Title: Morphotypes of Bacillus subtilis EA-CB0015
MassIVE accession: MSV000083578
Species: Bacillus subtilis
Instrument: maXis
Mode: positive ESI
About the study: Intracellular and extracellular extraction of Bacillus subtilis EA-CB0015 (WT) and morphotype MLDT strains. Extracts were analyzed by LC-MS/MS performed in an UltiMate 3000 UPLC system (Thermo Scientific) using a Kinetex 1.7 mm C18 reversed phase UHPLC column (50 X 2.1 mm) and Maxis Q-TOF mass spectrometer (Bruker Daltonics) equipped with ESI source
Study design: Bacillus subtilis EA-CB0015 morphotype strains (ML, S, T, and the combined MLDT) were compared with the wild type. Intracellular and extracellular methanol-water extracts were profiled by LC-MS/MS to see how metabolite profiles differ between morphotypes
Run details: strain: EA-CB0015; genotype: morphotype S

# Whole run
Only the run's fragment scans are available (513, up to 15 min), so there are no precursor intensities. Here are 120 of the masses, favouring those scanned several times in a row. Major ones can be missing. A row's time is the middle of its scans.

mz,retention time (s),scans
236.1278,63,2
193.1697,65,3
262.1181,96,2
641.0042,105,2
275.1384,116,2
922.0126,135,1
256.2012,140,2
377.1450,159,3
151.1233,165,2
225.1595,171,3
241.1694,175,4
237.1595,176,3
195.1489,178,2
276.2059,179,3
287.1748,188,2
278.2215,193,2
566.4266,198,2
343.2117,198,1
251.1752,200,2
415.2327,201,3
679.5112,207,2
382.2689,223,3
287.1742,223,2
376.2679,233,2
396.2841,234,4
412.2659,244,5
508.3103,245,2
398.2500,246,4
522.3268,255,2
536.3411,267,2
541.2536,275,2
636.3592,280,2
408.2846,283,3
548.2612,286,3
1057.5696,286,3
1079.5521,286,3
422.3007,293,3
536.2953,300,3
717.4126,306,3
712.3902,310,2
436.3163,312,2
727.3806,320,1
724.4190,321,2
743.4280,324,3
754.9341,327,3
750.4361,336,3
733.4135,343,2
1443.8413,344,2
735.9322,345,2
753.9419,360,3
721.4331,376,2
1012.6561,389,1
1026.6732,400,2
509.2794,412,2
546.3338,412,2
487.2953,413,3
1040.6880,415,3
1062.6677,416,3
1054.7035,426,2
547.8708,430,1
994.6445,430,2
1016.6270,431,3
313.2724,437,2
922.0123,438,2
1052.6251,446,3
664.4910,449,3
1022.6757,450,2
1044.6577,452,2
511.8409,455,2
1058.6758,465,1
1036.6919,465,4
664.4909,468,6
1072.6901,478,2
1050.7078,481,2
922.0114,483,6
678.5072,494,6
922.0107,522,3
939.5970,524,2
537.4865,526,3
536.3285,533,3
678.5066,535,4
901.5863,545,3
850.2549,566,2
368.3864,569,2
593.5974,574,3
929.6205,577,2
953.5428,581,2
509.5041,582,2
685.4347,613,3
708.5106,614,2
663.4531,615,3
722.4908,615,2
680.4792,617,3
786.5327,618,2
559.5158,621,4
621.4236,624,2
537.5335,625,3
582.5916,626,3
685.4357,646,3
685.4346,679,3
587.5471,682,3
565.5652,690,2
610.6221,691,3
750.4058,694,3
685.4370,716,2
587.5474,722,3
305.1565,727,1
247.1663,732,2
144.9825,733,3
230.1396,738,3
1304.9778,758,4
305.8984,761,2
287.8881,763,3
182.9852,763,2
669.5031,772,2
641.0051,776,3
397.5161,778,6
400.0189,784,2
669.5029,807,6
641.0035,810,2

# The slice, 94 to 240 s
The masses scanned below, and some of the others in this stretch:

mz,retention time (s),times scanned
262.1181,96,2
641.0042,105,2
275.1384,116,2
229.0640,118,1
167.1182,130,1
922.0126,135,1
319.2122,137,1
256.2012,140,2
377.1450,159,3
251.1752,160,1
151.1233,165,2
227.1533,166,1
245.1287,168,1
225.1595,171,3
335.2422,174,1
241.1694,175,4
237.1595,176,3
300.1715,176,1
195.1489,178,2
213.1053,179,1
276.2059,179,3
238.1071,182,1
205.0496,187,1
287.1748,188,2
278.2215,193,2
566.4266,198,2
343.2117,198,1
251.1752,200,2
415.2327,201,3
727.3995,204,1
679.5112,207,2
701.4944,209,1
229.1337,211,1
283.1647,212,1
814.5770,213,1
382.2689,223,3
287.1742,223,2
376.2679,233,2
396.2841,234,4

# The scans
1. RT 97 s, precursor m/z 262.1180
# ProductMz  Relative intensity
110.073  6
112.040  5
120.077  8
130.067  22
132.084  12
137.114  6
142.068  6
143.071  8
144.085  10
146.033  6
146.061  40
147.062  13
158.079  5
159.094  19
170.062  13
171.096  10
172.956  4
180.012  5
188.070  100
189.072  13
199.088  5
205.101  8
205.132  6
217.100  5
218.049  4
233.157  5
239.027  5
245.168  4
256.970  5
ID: [M+H]+ of C13H15N3O3; a weak lead is Glycyl-tryptophan, NCC(=O)NC(Cc1c[nH]c2ccccc12)C(=O)O or something close to it. This scan alone may not settle the call.

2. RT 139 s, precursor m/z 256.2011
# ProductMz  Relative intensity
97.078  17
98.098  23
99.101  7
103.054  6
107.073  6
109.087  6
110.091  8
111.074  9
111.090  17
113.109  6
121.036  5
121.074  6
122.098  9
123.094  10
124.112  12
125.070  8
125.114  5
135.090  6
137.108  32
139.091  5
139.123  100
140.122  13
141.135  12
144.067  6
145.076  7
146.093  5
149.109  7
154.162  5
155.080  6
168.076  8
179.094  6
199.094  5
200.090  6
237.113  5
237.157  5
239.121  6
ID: Small ions: 137.108 C8H13N2+.

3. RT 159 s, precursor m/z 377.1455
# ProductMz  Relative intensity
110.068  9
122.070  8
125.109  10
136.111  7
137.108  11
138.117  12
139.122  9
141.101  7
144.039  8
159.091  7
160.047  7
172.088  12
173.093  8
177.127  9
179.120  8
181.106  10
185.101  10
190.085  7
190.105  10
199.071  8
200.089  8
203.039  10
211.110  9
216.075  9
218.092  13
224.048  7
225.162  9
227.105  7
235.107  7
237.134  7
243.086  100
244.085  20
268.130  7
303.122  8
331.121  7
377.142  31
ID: Tentatively Riboflavin, Cc1cc2nc3c(=O)[nH]c(=O)nc-3n(CC(O)C(O)C(O)CO)c2cc1C (C17H20N4O6, [M+H]+). Class: Pteridines and derivatives.
Chance of each structure for C17H20N4O6 [M+H]+: Riboflavin, Cc1cc2nc3c(=O)[nH]c(=O)nc-3n(CC(O)C(O)C(O)CO)c2cc1C: 0.57 | Cc1ccc2c(nc3c(=O)[nH]c(=O)nc-3n2CC(O)C(O)C(O)CO)c1C: 0.05 | something else: 0.38

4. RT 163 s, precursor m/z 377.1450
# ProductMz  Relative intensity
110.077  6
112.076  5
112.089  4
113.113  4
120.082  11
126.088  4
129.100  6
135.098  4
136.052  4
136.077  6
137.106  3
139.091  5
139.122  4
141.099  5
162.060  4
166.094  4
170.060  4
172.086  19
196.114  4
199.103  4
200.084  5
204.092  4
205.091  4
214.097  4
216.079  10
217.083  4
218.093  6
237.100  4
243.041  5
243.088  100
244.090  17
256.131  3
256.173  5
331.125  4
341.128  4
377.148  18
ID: Fragment formulas: 218.093 C11H12N3O2+, 172.086 C10H10N3+, 120.082 C8H10N+. Tentatively Riboflavin, Cc1cc2nc3c(=O)[nH]c(=O)nc-3n(CC(O)C(O)C(O)CO)c2cc1C (C17H20N4O6, [M+H]+). Class: Pteridines and derivatives.
Chance of each structure for C17H20N4O6 [M+H]+: Riboflavin, Cc1cc2nc3c(=O)[nH]c(=O)nc-3n(CC(O)C(O)C(O)CO)c2cc1C: 0.59 | Cc1cc2nc(-c3nnco3)c(=O)n(CC(O)C(O)C(O)CO)c2cc1C: 0.12 | Cc1cc2nc3[nH]c(=O)n(CC(O)C(O)C(O)CO)c(=O)c3nc2cc1C: 0.07 | Cc1cccc2c1nc1c(=O)n(C)c(=O)nc-1n2CC(O)C(O)C(O)CO: 0.05 | something else: 0.17

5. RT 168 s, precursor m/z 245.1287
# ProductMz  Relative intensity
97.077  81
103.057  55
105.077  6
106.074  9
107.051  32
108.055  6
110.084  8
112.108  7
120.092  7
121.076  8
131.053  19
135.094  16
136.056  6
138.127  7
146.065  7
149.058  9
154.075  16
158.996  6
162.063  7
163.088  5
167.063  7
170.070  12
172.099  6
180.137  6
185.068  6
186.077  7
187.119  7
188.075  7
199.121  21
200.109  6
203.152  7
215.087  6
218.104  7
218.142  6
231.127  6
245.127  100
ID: Likely formula C14H16N2O2 ([M+H]+, ion C14H17N2O2+).

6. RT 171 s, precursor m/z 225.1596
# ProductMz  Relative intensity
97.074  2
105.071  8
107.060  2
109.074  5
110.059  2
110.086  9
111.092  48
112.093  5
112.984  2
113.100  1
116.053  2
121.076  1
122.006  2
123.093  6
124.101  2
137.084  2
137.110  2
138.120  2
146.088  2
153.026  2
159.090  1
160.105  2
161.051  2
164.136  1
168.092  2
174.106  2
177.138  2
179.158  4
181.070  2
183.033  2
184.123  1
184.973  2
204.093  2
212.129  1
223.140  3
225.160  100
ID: Best ion formula, uncertain: C12H21N2O2+. This scan alone may not settle the call.

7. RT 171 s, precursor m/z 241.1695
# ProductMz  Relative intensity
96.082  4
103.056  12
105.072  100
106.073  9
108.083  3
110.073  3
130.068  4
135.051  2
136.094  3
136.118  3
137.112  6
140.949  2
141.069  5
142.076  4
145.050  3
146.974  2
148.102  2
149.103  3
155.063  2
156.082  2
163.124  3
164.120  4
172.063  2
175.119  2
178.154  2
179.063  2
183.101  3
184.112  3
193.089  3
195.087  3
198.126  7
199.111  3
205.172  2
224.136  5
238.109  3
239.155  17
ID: Best ion formula, uncertain: C16H21N2+. This scan alone may not settle the call. Much of the strong signal is not assigned to this ion.

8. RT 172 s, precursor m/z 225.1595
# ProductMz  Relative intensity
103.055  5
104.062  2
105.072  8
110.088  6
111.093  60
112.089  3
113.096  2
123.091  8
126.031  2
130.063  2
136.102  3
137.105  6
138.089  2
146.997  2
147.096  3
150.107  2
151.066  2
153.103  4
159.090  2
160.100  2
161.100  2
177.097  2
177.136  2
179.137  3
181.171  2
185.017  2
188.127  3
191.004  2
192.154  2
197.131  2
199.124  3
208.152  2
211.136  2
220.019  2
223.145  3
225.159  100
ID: Assigned ions: 123.091 C7H11N2+, 111.093 C6H11N2+, 105.072 C8H9+, 103.055 C8H7+. Best ion formula, uncertain: C12H21N2O2+.

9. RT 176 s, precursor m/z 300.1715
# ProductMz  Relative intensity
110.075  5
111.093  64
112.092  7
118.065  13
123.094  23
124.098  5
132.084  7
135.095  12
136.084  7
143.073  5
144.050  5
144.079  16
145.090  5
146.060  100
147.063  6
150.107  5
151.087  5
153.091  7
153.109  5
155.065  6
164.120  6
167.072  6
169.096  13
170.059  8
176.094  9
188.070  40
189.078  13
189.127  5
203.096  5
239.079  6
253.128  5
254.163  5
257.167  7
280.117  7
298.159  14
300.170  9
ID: Fragments: 146.060 C9H8NO+, 111.093 C6H11N2+. Best ion formula, uncertain: C17H22N3O2+.

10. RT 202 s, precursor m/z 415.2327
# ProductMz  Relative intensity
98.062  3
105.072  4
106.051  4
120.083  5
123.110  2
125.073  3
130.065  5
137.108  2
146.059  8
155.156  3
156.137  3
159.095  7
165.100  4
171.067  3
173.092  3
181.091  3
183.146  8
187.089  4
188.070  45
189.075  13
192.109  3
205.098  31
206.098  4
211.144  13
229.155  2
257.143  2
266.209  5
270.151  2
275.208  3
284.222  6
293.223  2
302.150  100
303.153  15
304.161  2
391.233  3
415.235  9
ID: [M+H]+ of C22H30N4O4; a weak lead is CCC(C)C(N)C(=O)N1CCCC1C(=O)NC(Cc1c[nH]c2ccccc12)C(=O)O or something close to it. Class: Carboxylic acids and derivatives.
Chance of each structure for C22H30N4O4 [M+H]+: CCC(C)C(N)C(=O)N1CCCC1C(=O)NC(Cc1c[nH]c2ccccc12)C(=O)O: 0.24 | CC(C)CC(N)C(=O)N1CCCC1C(=O)NC(Cc1c[nH]c2ccccc12)C(=O)O: 0.16 | something else: 0.60

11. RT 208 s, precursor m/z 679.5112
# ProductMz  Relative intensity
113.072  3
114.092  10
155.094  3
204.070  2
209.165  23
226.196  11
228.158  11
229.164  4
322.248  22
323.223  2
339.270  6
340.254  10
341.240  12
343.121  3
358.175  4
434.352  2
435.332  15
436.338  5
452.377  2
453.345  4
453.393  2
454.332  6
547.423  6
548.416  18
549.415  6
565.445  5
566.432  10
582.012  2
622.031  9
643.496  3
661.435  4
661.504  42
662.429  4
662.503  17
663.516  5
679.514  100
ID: Losses from the precursor: H2O to 661.504. Best ion formula, uncertain: C36H67N6O6+.

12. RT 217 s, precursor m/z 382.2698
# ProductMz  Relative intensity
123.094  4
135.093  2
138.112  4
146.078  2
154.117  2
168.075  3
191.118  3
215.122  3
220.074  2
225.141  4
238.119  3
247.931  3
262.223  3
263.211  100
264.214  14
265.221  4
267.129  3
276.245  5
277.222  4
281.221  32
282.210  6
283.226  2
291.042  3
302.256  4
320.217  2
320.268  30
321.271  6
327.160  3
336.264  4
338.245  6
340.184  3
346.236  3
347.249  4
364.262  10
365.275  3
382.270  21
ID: Losses from the precursor: H2O to 364.262. Candidate ion formulas, none certain: C20H36N3O4+ 0.86. Top candidate: [M+H]+ of C20H35N3O4.

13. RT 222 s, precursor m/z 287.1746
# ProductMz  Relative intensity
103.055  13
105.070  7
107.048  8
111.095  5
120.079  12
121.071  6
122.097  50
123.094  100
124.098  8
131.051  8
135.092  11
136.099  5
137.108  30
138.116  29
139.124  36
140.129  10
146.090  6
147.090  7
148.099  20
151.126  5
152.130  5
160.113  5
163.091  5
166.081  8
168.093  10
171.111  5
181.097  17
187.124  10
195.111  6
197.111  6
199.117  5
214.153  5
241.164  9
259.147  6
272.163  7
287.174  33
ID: Assigned product ions: 181.097 C9H13N2O2+, 139.124 C8H15N2+, 137.108 C8H13N2+, 122.097 C8H12N+. Likely formula C17H22N2O2 ([M+H]+, ion C17H23N2O2+). Class: Carboxylic acids and derivatives.

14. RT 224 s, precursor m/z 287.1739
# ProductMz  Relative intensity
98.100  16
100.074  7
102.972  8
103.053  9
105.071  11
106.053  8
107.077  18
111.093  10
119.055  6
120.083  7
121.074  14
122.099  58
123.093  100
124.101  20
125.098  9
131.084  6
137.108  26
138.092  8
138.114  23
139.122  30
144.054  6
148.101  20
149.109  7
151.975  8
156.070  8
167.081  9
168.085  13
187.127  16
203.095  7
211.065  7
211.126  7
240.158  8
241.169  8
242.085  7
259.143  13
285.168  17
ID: Losses from the precursor: C2H4 to 259.143. Ion formula C17H23N2O2+; adduct and structure open. This scan alone may not settle the call.

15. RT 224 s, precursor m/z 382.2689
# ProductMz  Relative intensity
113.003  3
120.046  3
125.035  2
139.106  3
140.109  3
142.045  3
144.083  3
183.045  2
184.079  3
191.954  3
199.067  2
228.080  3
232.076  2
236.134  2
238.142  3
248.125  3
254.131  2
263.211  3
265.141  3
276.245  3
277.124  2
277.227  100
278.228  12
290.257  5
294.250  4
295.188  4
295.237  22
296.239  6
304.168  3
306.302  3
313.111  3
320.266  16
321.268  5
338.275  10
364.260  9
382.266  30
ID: Candidate ion formulas, none certain: C20H36N3O4+ 0.77. Top candidate: [M+H]+ of C20H35N3O4.

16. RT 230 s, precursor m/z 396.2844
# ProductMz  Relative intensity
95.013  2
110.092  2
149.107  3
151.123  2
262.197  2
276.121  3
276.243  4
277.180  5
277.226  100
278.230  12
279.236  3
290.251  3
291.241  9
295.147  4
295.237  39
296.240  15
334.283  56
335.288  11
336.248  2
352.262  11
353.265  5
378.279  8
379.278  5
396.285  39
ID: Candidate ion formulas, none certain: C21H38N3O4+ 0.32.

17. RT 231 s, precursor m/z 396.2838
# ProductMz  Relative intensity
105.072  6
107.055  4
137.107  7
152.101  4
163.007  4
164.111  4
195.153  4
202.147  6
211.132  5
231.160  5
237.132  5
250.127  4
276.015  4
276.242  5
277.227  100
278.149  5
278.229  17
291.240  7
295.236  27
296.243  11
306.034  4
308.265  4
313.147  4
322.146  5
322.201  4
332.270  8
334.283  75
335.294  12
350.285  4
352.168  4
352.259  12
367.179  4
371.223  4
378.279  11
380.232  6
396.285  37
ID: Candidate ion formulas, none certain: C21H38N3O4+ 0.10.

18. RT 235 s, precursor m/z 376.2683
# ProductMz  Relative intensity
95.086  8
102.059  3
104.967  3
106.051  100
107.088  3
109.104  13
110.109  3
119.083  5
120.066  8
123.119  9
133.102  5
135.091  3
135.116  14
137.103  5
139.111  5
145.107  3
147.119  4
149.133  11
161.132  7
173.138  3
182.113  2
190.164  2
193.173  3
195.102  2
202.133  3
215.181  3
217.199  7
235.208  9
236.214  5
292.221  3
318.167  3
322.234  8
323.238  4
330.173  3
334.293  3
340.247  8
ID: Best ion formula, uncertain: C19H38NO6+. This scan alone may not settle the call.

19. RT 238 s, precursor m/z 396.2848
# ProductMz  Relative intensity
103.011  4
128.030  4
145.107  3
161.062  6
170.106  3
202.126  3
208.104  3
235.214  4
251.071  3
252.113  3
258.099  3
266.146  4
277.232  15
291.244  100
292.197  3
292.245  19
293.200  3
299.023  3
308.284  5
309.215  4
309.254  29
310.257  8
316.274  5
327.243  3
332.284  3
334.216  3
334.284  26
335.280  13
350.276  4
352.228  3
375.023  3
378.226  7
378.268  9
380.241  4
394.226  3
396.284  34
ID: Candidate ion formulas, none certain: C21H38N3O4+ 0.51. Top candidate: [M+H]+ of C21H37N3O4.

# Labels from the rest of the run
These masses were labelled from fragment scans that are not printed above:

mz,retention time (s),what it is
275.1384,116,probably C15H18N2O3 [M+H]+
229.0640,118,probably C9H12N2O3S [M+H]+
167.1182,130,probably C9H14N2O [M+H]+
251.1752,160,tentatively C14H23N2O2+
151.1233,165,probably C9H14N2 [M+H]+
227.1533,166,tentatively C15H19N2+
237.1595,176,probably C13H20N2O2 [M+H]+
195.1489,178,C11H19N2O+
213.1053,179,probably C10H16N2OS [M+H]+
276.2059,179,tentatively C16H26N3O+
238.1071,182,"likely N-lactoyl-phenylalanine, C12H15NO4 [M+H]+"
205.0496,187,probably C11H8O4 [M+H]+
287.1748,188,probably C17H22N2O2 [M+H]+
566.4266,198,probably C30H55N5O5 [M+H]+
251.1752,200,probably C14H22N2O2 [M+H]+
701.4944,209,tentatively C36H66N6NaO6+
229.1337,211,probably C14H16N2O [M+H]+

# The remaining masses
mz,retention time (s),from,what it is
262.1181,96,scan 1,"tentatively Glycyl-tryptophan or an isomer, C13H15N3O3 [M+H]+"
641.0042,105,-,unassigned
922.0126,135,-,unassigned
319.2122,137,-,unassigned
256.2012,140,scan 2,unassigned
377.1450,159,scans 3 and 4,"tentatively Riboflavin, C17H20N4O6 [M+H]+"
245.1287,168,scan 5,probably C14H16N2O2 [M+H]+
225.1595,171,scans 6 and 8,tentatively C12H21N2O2+
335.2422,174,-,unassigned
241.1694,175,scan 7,tentatively C16H21N2+ (the spectrum may be mixed)
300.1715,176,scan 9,tentatively C17H22N3O2+
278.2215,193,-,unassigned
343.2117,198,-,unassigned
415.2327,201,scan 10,"tentatively CCC(C)C(N)C(=O)N1CCCC1C(=O)NC(Cc1c[nH]c2ccccc12)C(=O)O or an isomer, C22H30N4O4 [M+H]+"
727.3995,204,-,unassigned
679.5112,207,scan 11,tentatively C36H67N6O6+
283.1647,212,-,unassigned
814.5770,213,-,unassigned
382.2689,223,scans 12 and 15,unassigned
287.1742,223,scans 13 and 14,probably C17H22N2O2 [M+H]+
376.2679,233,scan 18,tentatively C19H38NO6+
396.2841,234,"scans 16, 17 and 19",unassigned